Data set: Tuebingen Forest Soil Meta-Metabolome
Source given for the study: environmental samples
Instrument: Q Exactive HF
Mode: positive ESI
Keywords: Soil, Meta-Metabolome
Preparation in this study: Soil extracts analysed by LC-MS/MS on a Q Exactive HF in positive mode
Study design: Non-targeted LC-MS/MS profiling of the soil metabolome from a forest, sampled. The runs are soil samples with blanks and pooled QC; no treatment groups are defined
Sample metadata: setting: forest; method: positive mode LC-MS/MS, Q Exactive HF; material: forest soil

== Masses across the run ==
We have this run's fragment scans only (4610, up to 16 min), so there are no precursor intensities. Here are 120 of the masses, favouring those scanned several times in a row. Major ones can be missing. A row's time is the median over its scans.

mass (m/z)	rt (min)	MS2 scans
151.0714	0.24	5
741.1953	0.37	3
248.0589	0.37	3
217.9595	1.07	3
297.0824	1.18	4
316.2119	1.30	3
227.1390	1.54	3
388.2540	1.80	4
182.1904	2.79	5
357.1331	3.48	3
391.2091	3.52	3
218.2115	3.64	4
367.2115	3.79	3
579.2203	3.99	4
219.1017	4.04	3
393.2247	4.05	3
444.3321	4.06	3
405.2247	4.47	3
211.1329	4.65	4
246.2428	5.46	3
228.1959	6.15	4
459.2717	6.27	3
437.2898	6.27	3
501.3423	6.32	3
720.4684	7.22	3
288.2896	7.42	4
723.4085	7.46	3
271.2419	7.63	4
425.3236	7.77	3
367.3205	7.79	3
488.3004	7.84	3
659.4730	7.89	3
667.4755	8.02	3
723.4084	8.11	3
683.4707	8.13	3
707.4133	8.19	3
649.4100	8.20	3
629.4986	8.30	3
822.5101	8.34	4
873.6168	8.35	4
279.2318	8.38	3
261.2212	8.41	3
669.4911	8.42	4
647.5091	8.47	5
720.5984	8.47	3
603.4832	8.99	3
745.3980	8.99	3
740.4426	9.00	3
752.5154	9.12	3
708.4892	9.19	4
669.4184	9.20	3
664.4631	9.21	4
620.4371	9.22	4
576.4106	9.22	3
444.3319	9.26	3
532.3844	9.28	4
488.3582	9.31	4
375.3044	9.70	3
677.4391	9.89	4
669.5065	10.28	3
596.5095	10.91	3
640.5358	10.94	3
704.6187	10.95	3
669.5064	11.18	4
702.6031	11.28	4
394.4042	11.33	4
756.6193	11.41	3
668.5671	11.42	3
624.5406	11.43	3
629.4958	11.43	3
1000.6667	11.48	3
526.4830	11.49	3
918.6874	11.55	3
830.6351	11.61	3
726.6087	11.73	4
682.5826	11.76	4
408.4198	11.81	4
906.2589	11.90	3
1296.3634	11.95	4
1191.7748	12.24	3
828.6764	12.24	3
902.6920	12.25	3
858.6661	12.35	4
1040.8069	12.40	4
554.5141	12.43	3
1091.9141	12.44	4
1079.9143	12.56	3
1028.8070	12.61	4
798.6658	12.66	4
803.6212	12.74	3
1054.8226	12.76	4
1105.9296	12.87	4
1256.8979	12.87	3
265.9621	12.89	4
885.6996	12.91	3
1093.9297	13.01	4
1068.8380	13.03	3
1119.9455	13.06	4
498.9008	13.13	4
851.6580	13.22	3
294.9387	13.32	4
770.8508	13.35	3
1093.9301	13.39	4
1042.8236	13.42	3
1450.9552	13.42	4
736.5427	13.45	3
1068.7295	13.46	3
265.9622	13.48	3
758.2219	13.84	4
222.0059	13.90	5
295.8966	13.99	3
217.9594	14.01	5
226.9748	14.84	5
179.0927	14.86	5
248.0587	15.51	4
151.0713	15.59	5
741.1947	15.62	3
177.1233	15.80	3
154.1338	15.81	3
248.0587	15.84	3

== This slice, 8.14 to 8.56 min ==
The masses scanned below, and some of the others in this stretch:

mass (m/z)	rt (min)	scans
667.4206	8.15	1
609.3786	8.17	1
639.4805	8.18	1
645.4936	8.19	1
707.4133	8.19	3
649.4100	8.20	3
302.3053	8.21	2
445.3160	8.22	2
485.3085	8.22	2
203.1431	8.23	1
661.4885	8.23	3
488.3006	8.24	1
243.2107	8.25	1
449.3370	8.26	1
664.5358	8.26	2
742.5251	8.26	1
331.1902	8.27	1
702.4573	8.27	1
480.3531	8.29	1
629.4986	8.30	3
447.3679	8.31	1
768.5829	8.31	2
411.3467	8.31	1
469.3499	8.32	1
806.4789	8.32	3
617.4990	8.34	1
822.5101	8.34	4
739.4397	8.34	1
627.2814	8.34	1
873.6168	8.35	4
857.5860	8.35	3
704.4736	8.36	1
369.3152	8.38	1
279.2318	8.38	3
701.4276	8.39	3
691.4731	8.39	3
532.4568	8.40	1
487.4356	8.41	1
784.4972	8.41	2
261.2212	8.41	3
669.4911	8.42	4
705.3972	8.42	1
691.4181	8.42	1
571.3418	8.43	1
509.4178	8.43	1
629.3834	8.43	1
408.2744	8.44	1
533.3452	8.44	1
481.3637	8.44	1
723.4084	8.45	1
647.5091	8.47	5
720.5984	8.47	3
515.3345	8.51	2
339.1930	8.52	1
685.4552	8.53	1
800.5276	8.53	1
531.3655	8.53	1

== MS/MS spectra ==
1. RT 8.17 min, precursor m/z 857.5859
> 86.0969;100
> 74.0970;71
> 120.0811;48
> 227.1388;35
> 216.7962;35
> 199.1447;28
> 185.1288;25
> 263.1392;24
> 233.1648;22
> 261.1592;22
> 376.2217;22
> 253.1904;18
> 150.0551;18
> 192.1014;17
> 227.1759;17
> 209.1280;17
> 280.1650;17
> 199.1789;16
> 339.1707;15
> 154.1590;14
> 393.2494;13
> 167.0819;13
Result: Fragments with one fitting formula: 167.0819 C8H11N2O2+, 154.1590 C10H20N+, 120.0811 C8H10N+, 86.0969 C5H12N+. Commonly read as 120.0811 (phenylalanine immonium), 86.0969 (leucine or isoleucine immonium), though other structures fit.

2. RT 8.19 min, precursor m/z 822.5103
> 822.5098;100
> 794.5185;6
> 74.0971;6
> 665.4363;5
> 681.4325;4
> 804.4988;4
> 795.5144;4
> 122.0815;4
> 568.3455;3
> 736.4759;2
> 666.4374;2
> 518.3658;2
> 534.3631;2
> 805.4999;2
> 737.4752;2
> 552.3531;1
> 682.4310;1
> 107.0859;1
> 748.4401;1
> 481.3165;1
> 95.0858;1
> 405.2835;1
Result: Ion formula probably C42H69N7NaO8+. This ion alone may not settle the call. (p = 0.76).
Assigned peaks: m/z 822.5098 precursor | m/z 804.4988 C42H67N7NaO7+ loss of H2O | m/z 748.4401 C40H61N4NaO8+• | m/z 665.4363 C35H58N6NaO5+ | m/z 568.3455 C26H46N7O7+ | m/z 122.0815 C4H12NO3+ | m/z 107.0859 C8H11+ | m/z 95.0858 C7H11+ | m/z 74.0971 C4H12N+

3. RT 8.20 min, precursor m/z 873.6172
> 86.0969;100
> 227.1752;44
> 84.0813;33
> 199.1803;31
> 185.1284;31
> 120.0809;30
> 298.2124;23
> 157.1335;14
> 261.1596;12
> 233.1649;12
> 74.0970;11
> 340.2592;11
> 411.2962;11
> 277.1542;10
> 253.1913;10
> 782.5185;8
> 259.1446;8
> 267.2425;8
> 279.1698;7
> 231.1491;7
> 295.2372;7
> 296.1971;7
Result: Fragments with one fitting formula: 157.1335 C8H17N2O+, 120.0809 C8H10N+, 86.0969 C5H12N+, 84.0813 C5H10N+. Commonly read as 120.0809 (phenylalanine immonium), 86.0969 (leucine or isoleucine immonium), 84.0813 (lysine or pipecolate immonium), though other structures fit.

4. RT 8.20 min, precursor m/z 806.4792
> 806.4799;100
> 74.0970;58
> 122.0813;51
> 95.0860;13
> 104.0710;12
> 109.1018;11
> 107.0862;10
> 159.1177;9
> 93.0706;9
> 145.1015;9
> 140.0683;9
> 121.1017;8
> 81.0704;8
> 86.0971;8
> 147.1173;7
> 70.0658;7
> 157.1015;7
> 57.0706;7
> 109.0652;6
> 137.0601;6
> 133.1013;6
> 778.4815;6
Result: Fragments with one fitting formula: 157.1015 C12H13+, 137.0601 C8H9O2+, 122.0813 C4H12NO3+, 109.0652 C7H9O+, 104.0710 C4H10NO2+, 95.0860 C7H11+, 81.0704 C6H9+.

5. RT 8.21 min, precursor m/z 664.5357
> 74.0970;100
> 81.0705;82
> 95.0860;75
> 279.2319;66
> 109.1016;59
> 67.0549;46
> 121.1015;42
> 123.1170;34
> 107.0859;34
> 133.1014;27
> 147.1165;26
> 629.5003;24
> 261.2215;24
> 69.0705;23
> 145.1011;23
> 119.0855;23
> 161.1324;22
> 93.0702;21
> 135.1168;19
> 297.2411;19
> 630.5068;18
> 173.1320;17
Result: Ion formula C36H74NO9+; adduct and structure open. A better scan would help confirm this. (p = 0.96).
Assigned peaks: m/z 629.5003 C36H69O8+ loss of H2O + NH3 | m/z 279.2319 C18H31O2+ | m/z 261.2215 C18H29O+ | m/z 173.1320 C13H17+ | m/z 161.1324 C12H17+ | m/z 119.0855 C9H11+ | m/z 109.1016 C8H13+ | m/z 107.0859 C8H11+ | m/z 95.0860 C7H11+ | m/z 93.0702 C7H9+ | m/z 81.0705 C6H9+ | m/z 69.0705 C5H9+ | m/z 67.0549 C5H7+

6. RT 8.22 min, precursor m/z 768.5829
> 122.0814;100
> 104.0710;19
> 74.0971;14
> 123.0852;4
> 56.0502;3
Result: Fragments with one fitting formula: 122.0814 C4H12NO3+, 104.0710 C4H10NO2+.

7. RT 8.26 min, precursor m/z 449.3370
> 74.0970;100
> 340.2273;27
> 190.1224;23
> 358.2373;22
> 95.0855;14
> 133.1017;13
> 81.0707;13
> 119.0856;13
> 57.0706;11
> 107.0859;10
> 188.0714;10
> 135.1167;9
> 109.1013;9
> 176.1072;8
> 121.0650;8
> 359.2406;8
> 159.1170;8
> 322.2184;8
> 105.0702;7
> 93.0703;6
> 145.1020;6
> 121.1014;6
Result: Ion formula probably C26H45N2O4+. This ion alone may not settle the call. (p = 0.89).
Assigned peaks: m/z 190.1224 C12H16NO+ | m/z 188.0714 C11H10NO2+ | m/z 176.1072 C11H14NO+ | m/z 121.0650 C8H9O+ | m/z 119.0856 C9H11+ | m/z 109.1013 C8H13+ | m/z 107.0859 C8H11+ | m/z 105.0702 C8H9+ | m/z 95.0855 C7H11+ | m/z 93.0703 C7H9+ | m/z 81.0707 C6H9+ | m/z 74.0970 C4H12N+ | m/z 57.0706 C4H9+

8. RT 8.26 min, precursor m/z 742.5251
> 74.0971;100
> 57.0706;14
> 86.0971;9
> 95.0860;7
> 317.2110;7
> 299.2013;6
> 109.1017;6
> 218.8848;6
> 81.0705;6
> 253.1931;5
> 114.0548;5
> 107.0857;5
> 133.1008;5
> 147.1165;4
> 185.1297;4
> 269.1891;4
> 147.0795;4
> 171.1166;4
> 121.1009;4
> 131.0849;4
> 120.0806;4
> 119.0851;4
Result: Fragments with one fitting formula: 114.0548 C5H8NO2+, 109.1017 C8H13+, 107.0857 C8H11+, 95.0860 C7H11+.

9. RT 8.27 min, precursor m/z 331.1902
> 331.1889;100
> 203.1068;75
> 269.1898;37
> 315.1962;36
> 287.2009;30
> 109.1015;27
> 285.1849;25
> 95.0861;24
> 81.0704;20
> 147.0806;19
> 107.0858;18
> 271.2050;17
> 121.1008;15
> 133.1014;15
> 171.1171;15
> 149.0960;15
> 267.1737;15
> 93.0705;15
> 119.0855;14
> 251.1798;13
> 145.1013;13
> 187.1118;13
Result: Ion formula C20H27O4+; adduct and structure open. (p = 1.00).
Assigned peaks: m/z 331.1889 precursor | m/z 287.2009 C19H27O2+ loss of CO2 | m/z 285.1849 C19H25O2+ loss of CH2O2 | m/z 269.1898 C19H25O+ loss of CH2O3 | m/z 267.1737 C19H23O+ loss of CH2O2 + H2O | m/z 251.1798 C19H23+ loss of CH4O4 | m/z 203.1068 C13H15O2+ | m/z 187.1118 C13H15O+ | m/z 171.1171 C13H15+ | m/z 149.0960 C10H13O+ | m/z 147.0806 C10H11O+ | m/z 119.0855 C9H11+ | m/z 109.1015 C8H13+ | m/z 107.0858 C8H11+ | m/z 95.0861 C7H11+ | m/z 93.0705 C7H9+ | m/z 81.0704 C6H9+

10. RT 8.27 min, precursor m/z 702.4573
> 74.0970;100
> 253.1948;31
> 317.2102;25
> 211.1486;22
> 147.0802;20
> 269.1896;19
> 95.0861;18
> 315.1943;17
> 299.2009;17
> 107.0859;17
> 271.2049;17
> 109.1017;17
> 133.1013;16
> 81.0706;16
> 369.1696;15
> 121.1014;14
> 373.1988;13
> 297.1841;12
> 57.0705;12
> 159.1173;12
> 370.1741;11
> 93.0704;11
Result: Ion formula probably C40H64NO9+. (p = 0.56).
Assigned peaks: m/z 369.1696 C22H25O5+ | m/z 299.2009 C20H27O2+ | m/z 269.1896 C19H25O+ | m/z 253.1948 C19H25+ | m/z 211.1486 C16H19+ | m/z 147.0802 C10H11O+ | m/z 109.1017 C8H13+ | m/z 107.0859 C8H11+ | m/z 95.0861 C7H11+ | m/z 93.0704 C7H9+ | m/z 81.0706 C6H9+ | m/z 57.0705 C4H9+

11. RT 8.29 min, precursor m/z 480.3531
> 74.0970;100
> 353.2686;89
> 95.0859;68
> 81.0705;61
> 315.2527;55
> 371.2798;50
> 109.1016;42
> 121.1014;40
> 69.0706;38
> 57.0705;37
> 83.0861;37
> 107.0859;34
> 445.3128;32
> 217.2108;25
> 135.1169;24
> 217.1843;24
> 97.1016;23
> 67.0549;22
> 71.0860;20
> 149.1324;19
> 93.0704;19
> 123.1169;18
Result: Tentative formulas, best first: C24H50NO8+, score 0.57. If C24H50NO8+: fragments: 371.2798 C21H39O5+, 353.2686 C21H37O4+, 315.2527 C18H35O4+, 149.1324 C11H17+, 109.1016 C8H13+, 107.0859 C8H11+, 97.1016 C7H13+, 95.0859 C7H11+, 93.0704 C7H9+, 83.0861 C6H11+, 81.0705 C6H9+, 71.0860 C5H11+, 69.0706 C5H9+, 67.0549 C5H7+, 57.0705 C4H9+.

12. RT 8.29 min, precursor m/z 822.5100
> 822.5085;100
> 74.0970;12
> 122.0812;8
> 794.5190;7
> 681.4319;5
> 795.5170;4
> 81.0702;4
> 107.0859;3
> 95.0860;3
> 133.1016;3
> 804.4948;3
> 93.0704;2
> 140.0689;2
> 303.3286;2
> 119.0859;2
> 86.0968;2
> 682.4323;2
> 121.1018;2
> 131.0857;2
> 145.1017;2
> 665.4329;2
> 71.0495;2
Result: Ion formula probably C42H69N7NaO8+. This ion alone may not settle the call. (p = 0.75).
Assigned peaks: m/z 822.5085 precursor | m/z 681.4319 C35H58N6NaO6+ | m/z 665.4329 C32H60N5NaO8+• | m/z 131.0857 C10H11+ | m/z 122.0812 C4H12NO3+ | m/z 119.0859 C9H11+ | m/z 107.0859 C8H11+ | m/z 95.0860 C7H11+ | m/z 93.0704 C7H9+ | m/z 86.0968 C5H12N+ | m/z 81.0702 C6H9+ | m/z 74.0970 C4H12N+ | m/z 71.0495 C4H7O+

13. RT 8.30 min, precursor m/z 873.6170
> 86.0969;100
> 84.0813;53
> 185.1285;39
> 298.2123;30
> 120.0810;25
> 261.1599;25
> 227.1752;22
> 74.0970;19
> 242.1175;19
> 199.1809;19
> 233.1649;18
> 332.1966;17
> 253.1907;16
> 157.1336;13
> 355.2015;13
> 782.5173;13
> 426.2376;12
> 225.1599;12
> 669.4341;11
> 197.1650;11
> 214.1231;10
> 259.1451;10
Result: Fragments with one fitting formula: 157.1336 C8H17N2O+, 120.0810 C8H10N+, 86.0969 C5H12N+, 84.0813 C5H10N+. Commonly read as 120.0810 (phenylalanine immonium), 86.0969 (leucine or isoleucine immonium), 84.0813 (lysine or pipecolate immonium), though other structures fit.

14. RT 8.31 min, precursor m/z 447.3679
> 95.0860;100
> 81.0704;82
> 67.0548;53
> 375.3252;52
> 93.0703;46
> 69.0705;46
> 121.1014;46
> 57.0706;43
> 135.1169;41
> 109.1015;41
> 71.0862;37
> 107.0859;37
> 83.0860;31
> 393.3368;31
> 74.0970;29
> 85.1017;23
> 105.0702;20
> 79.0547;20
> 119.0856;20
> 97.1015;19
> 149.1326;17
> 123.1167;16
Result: Ion C25H51O6+, likely [M+H]+ of C25H50O6; structure open. (p = 0.83).
Assigned peaks: m/z 393.3368 C25H45O3+ loss of 3 H2O | m/z 375.3252 C25H43O2+ | m/z 149.1326 C11H17+ | m/z 119.0856 C9H11+ | m/z 109.1015 C8H13+ | m/z 107.0859 C8H11+ | m/z 105.0702 C8H9+ | m/z 97.1015 C7H13+ | m/z 95.0860 C7H11+ | m/z 93.0703 C7H9+ | m/z 85.1017 C6H13+ | m/z 83.0860 C6H11+ | m/z 81.0704 C6H9+ | m/z 79.0547 C6H7+ | m/z 71.0862 C5H11+ | m/z 69.0705 C5H9+ | m/z 67.0548 C5H7+ | m/z 57.0706 C4H9+

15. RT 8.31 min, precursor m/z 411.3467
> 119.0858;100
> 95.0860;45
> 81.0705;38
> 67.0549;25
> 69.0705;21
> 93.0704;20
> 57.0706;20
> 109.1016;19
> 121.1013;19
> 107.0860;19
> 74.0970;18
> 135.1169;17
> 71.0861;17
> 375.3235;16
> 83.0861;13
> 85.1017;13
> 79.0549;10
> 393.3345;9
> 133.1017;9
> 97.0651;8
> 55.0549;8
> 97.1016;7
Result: Appears at about the same time as scan 14, and together they fit one molecule, C25H50O6, as [M+H]+ there and [M+H-2H2O]+ here. So this ion is probably C25H47O4+.
Assigned peaks: m/z 119.0858 C9H11+ | m/z 109.1016 C8H13+ | m/z 107.0860 C8H11+ | m/z 97.1016 C7H13+ | m/z 97.0651 C6H9O+ | m/z 95.0860 C7H11+ | m/z 93.0704 C7H9+ | m/z 85.1017 C6H13+ | m/z 83.0861 C6H11+ | m/z 81.0705 C6H9+ | m/z 79.0549 C6H7+ | m/z 71.0861 C5H11+ | m/z 69.0705 C5H9+ | m/z 67.0549 C5H7+ | m/z 57.0706 C4H9+ | m/z 55.0549 C4H7+

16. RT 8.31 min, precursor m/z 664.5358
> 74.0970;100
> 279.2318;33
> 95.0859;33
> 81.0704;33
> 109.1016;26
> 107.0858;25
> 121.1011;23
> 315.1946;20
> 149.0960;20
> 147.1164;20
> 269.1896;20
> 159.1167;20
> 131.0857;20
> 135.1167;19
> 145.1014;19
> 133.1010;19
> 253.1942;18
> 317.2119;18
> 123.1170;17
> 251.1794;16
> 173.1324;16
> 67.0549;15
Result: Ion formula C36H74NO9+; adduct and structure open. A better scan would help confirm this. (p = 0.96).
Assigned peaks: m/z 317.2119 C20H29O3+ | m/z 279.2318 C18H31O2+ | m/z 269.1896 C19H25O+ | m/z 251.1794 C19H23+ | m/z 173.1324 C13H17+ | m/z 149.0960 C10H13O+ | m/z 131.0857 C10H11+ | m/z 109.1016 C8H13+ | m/z 107.0858 C8H11+ | m/z 95.0859 C7H11+ | m/z 81.0704 C6H9+ | m/z 67.0549 C5H7+

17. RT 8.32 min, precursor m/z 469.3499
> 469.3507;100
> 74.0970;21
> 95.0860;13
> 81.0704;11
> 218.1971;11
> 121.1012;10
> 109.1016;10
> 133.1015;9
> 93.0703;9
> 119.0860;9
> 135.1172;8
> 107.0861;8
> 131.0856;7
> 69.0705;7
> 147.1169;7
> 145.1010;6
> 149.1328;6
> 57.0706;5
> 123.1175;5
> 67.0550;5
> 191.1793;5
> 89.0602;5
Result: Comes out with scan 14, and together they fit one molecule, C25H50O6, as [M+H]+ there and [M+Na]+ here. Going by this scan only: Fragments with one fitting formula: 149.1328 C11H17+, 131.0856 C10H11+, 119.0860 C9H11+, 109.1016 C8H13+, 107.0861 C8H11+, 95.0860 C7H11+, 93.0703 C7H9+, 89.0602 C4H9O2+, 81.0704 C6H9+. Commonly read as 89.0602 (polyethylene glycol unit), though other structures fit.

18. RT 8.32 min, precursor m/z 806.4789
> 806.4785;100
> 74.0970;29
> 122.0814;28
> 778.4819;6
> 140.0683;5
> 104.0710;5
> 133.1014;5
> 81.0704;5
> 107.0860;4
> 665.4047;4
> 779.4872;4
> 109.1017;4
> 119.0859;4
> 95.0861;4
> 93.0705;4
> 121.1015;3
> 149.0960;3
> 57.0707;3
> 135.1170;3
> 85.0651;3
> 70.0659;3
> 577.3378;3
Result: Fragments with one fitting formula: 149.0960 C10H13O+, 122.0814 C4H12NO3+, 119.0859 C9H11+, 109.1017 C8H13+, 107.0860 C8H11+, 104.0710 C4H10NO2+, 95.0861 C7H11+, 85.0651 C5H9O+, 81.0704 C6H9+.

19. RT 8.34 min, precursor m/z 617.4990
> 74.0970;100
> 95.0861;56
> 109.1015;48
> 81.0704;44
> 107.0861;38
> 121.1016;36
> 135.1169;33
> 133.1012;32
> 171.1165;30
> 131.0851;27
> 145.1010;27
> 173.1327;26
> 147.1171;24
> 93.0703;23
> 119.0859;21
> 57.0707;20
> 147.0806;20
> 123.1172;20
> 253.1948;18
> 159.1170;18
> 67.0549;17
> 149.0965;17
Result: Fragments with one fitting formula: 173.1327 C13H17+, 171.1165 C13H15+, 149.0965 C10H13O+, 119.0859 C9H11+, 109.1015 C8H13+, 107.0861 C8H11+, 95.0861 C7H11+, 93.0703 C7H9+, 81.0704 C6H9+.

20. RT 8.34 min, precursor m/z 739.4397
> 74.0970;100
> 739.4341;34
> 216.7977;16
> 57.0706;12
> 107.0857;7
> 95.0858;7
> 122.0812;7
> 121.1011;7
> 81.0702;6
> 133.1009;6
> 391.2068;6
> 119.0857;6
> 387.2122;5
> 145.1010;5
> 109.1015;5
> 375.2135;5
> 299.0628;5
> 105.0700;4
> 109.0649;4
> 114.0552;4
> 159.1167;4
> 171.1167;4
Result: Fragments with one fitting formula: 122.0812 C4H12NO3+, 119.0857 C9H11+, 107.0857 C8H11+, 95.0858 C7H11+, 81.0702 C6H9+.

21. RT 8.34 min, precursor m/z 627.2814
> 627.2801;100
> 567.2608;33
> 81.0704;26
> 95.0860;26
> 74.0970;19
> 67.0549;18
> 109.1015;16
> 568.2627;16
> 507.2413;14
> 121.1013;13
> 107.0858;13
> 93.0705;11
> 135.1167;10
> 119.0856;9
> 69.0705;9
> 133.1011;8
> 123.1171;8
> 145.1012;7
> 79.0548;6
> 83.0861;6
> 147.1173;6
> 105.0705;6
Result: Ion C35H39N4O7+, likely [M+H]+ of C35H38N4O7; structure open. (p = 0.77). Class: Tetrapyrroles and derivatives. A better scan would help confirm this.
Ranked candidates for C35H38N4O7 [M+H]+: CCC1c2cc3[nH]c4c(c3C)C(=O)C(O)(C(=O)OC)c4c3nc(cc4[nH]c(cc(n2)C1C)c(C(C)=O)c4C)C(C)C3CCC(=O)O, p=30% | not listed, p=70%
Assigned peaks: m/z 627.2801 precursor | m/z 567.2608 C33H35N4O5+ loss of C2H4O2 | m/z 507.2413 C33H33NO4+• | m/z 119.0856 C9H11+ | m/z 109.1015 C8H13+ | m/z 107.0858 C8H11+ | m/z 105.0705 C8H9+ | m/z 95.0860 C7H11+ | m/z 93.0705 C7H9+ | m/z 83.0861 C6H11+ | m/z 81.0704 C6H9+ | m/z 79.0548 C6H7+ | m/z 74.0970 C4H12N+ | m/z 69.0705 C5H9+ | m/z 67.0549 C5H7+

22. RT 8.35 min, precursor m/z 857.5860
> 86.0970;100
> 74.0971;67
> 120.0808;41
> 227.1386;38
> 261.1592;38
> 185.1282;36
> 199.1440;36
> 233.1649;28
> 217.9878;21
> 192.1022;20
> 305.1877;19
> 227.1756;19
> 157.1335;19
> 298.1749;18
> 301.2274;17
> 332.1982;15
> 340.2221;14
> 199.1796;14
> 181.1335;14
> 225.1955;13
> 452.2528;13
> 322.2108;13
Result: Fragments with one fitting formula: 157.1335 C8H17N2O+, 120.0808 C8H10N+, 86.0970 C5H12N+. Commonly read as 120.0808 (phenylalanine immonium), 86.0970 (leucine or isoleucine immonium), though other structures fit.

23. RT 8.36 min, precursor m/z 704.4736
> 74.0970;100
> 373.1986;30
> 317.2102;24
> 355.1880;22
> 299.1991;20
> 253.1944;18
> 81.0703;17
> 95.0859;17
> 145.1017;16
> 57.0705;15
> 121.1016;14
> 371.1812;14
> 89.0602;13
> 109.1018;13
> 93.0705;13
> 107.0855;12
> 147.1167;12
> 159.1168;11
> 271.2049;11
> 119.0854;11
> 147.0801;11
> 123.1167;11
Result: Fragments with one fitting formula: 147.0801 C10H11O+, 119.0854 C9H11+, 109.1018 C8H13+, 107.0855 C8H11+, 95.0859 C7H11+, 89.0602 C4H9O2+, 81.0703 C6H9+.

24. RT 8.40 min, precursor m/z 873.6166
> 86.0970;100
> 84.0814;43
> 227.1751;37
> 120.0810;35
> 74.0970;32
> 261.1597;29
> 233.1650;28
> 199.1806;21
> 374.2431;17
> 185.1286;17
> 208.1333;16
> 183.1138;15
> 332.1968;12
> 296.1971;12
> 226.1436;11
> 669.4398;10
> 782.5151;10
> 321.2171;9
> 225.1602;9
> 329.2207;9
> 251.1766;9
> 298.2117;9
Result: Fragments with one fitting formula: 120.0810 C8H10N+, 86.0970 C5H12N+. Commonly read as 120.0810 (phenylalanine immonium), 86.0970 (leucine or isoleucine immonium), though other structures fit.

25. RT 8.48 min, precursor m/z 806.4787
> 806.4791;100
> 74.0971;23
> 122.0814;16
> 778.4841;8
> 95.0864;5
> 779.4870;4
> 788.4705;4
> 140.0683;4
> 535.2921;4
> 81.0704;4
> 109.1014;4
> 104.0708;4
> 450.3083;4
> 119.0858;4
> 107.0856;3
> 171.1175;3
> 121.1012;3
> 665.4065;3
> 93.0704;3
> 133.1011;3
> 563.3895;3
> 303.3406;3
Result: Precursor loses H2O to 788.4705, CO to 778.4841. Fragments with one fitting formula: 171.1175 C13H15+, 122.0814 C4H12NO3+, 119.0858 C9H11+, 109.1014 C8H13+, 107.0856 C8H11+, 104.0708 C4H10NO2+, 93.0704 C7H9+, 81.0704 C6H9+.

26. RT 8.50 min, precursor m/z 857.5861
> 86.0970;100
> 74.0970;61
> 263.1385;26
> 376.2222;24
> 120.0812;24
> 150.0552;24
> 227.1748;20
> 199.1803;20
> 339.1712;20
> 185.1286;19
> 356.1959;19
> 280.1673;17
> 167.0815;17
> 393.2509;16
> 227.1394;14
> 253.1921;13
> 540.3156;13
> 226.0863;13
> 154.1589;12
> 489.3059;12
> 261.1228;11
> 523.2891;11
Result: Fragments with one fitting formula: 167.0815 C8H11N2O2+, 154.1589 C10H20N+, 120.0812 C8H10N+, 86.0970 C5H12N+. Commonly read as 120.0812 (phenylalanine immonium), 86.0970 (leucine or isoleucine immonium), though other structures fit.

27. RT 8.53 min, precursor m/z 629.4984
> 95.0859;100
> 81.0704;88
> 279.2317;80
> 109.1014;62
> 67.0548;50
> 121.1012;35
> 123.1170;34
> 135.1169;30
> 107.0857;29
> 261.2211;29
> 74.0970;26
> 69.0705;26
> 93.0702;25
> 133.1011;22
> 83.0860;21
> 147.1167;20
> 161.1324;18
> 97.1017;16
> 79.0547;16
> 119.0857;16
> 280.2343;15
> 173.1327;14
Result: Ion formula C36H69O8+; adduct and structure open. (p = 0.92). Class: Fatty Acyls.
Assigned peaks: m/z 279.2317 C18H31O2+ | m/z 261.2211 C18H29O+ | m/z 173.1327 C13H17+ | m/z 161.1324 C12H17+ | m/z 119.0857 C9H11+ | m/z 109.1014 C8H13+ | m/z 107.0857 C8H11+ | m/z 97.1017 C7H13+ | m/z 95.0859 C7H11+ | m/z 93.0702 C7H9+ | m/z 83.0860 C6H11+ | m/z 81.0704 C6H9+ | m/z 79.0547 C6H7+ | m/z 69.0705 C5H9+ | m/z 67.0548 C5H7+

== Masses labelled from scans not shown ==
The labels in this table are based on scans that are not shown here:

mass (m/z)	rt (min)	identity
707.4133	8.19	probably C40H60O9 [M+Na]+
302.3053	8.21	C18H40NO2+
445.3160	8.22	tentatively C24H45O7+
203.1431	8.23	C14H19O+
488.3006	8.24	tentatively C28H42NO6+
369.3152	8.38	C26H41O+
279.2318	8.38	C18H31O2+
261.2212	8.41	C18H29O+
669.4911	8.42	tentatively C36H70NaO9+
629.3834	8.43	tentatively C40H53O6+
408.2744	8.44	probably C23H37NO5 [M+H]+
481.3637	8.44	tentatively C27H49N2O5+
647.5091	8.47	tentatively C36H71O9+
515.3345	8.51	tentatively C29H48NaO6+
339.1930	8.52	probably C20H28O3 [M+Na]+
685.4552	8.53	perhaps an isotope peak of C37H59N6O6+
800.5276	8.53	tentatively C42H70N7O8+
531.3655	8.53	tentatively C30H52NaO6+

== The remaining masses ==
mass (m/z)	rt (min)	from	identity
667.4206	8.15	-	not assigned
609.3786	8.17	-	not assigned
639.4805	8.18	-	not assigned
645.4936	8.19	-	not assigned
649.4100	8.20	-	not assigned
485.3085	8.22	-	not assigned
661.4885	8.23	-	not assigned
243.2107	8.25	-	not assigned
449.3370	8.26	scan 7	tentatively C26H45N2O4+
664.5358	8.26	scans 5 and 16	probably C36H74NO9+
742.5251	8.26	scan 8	not assigned
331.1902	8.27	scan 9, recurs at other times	C20H27O4+ (perhaps background, or a peak's tail)
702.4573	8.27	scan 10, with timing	probably [M+NH4]+ of the molecule that gives 707.4133 (C40H60O9)
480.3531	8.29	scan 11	not assigned
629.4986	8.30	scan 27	C36H69O8+
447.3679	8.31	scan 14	probably C25H50O6 [M+H]+
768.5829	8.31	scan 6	not assigned
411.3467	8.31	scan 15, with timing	probably [M+H-2H2O]+ of the molecule that gives 447.3679 (C25H50O6)
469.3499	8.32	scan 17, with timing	probably [M+Na]+ of the molecule that gives 447.3679 (C25H50O6)
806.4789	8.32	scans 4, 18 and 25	not assigned
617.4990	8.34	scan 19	not assigned
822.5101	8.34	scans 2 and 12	tentatively C42H69N7NaO8+
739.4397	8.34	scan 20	not assigned
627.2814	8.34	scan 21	probably C35H38N4O7 [M+H]+
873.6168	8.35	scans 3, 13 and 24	not assigned
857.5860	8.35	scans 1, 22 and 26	not assigned
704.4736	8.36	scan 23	not assigned
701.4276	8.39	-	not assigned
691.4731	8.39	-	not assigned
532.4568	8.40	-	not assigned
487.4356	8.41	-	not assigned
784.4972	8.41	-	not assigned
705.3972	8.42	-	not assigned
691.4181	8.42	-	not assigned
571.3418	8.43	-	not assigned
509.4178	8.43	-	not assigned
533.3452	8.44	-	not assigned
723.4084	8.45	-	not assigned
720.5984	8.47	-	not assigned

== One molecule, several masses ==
- At 8.19 min, 2 masses probably come from one molecule, C40H60O9: 707.4133 [M+Na]+ and 702.4573 [M+NH4]+.
- At 8.31 min, 3 masses probably come from one molecule, C25H50O6: 447.3679 [M+H]+, 469.3499 [M+Na]+ and 411.3467 [M+H-2H2O]+.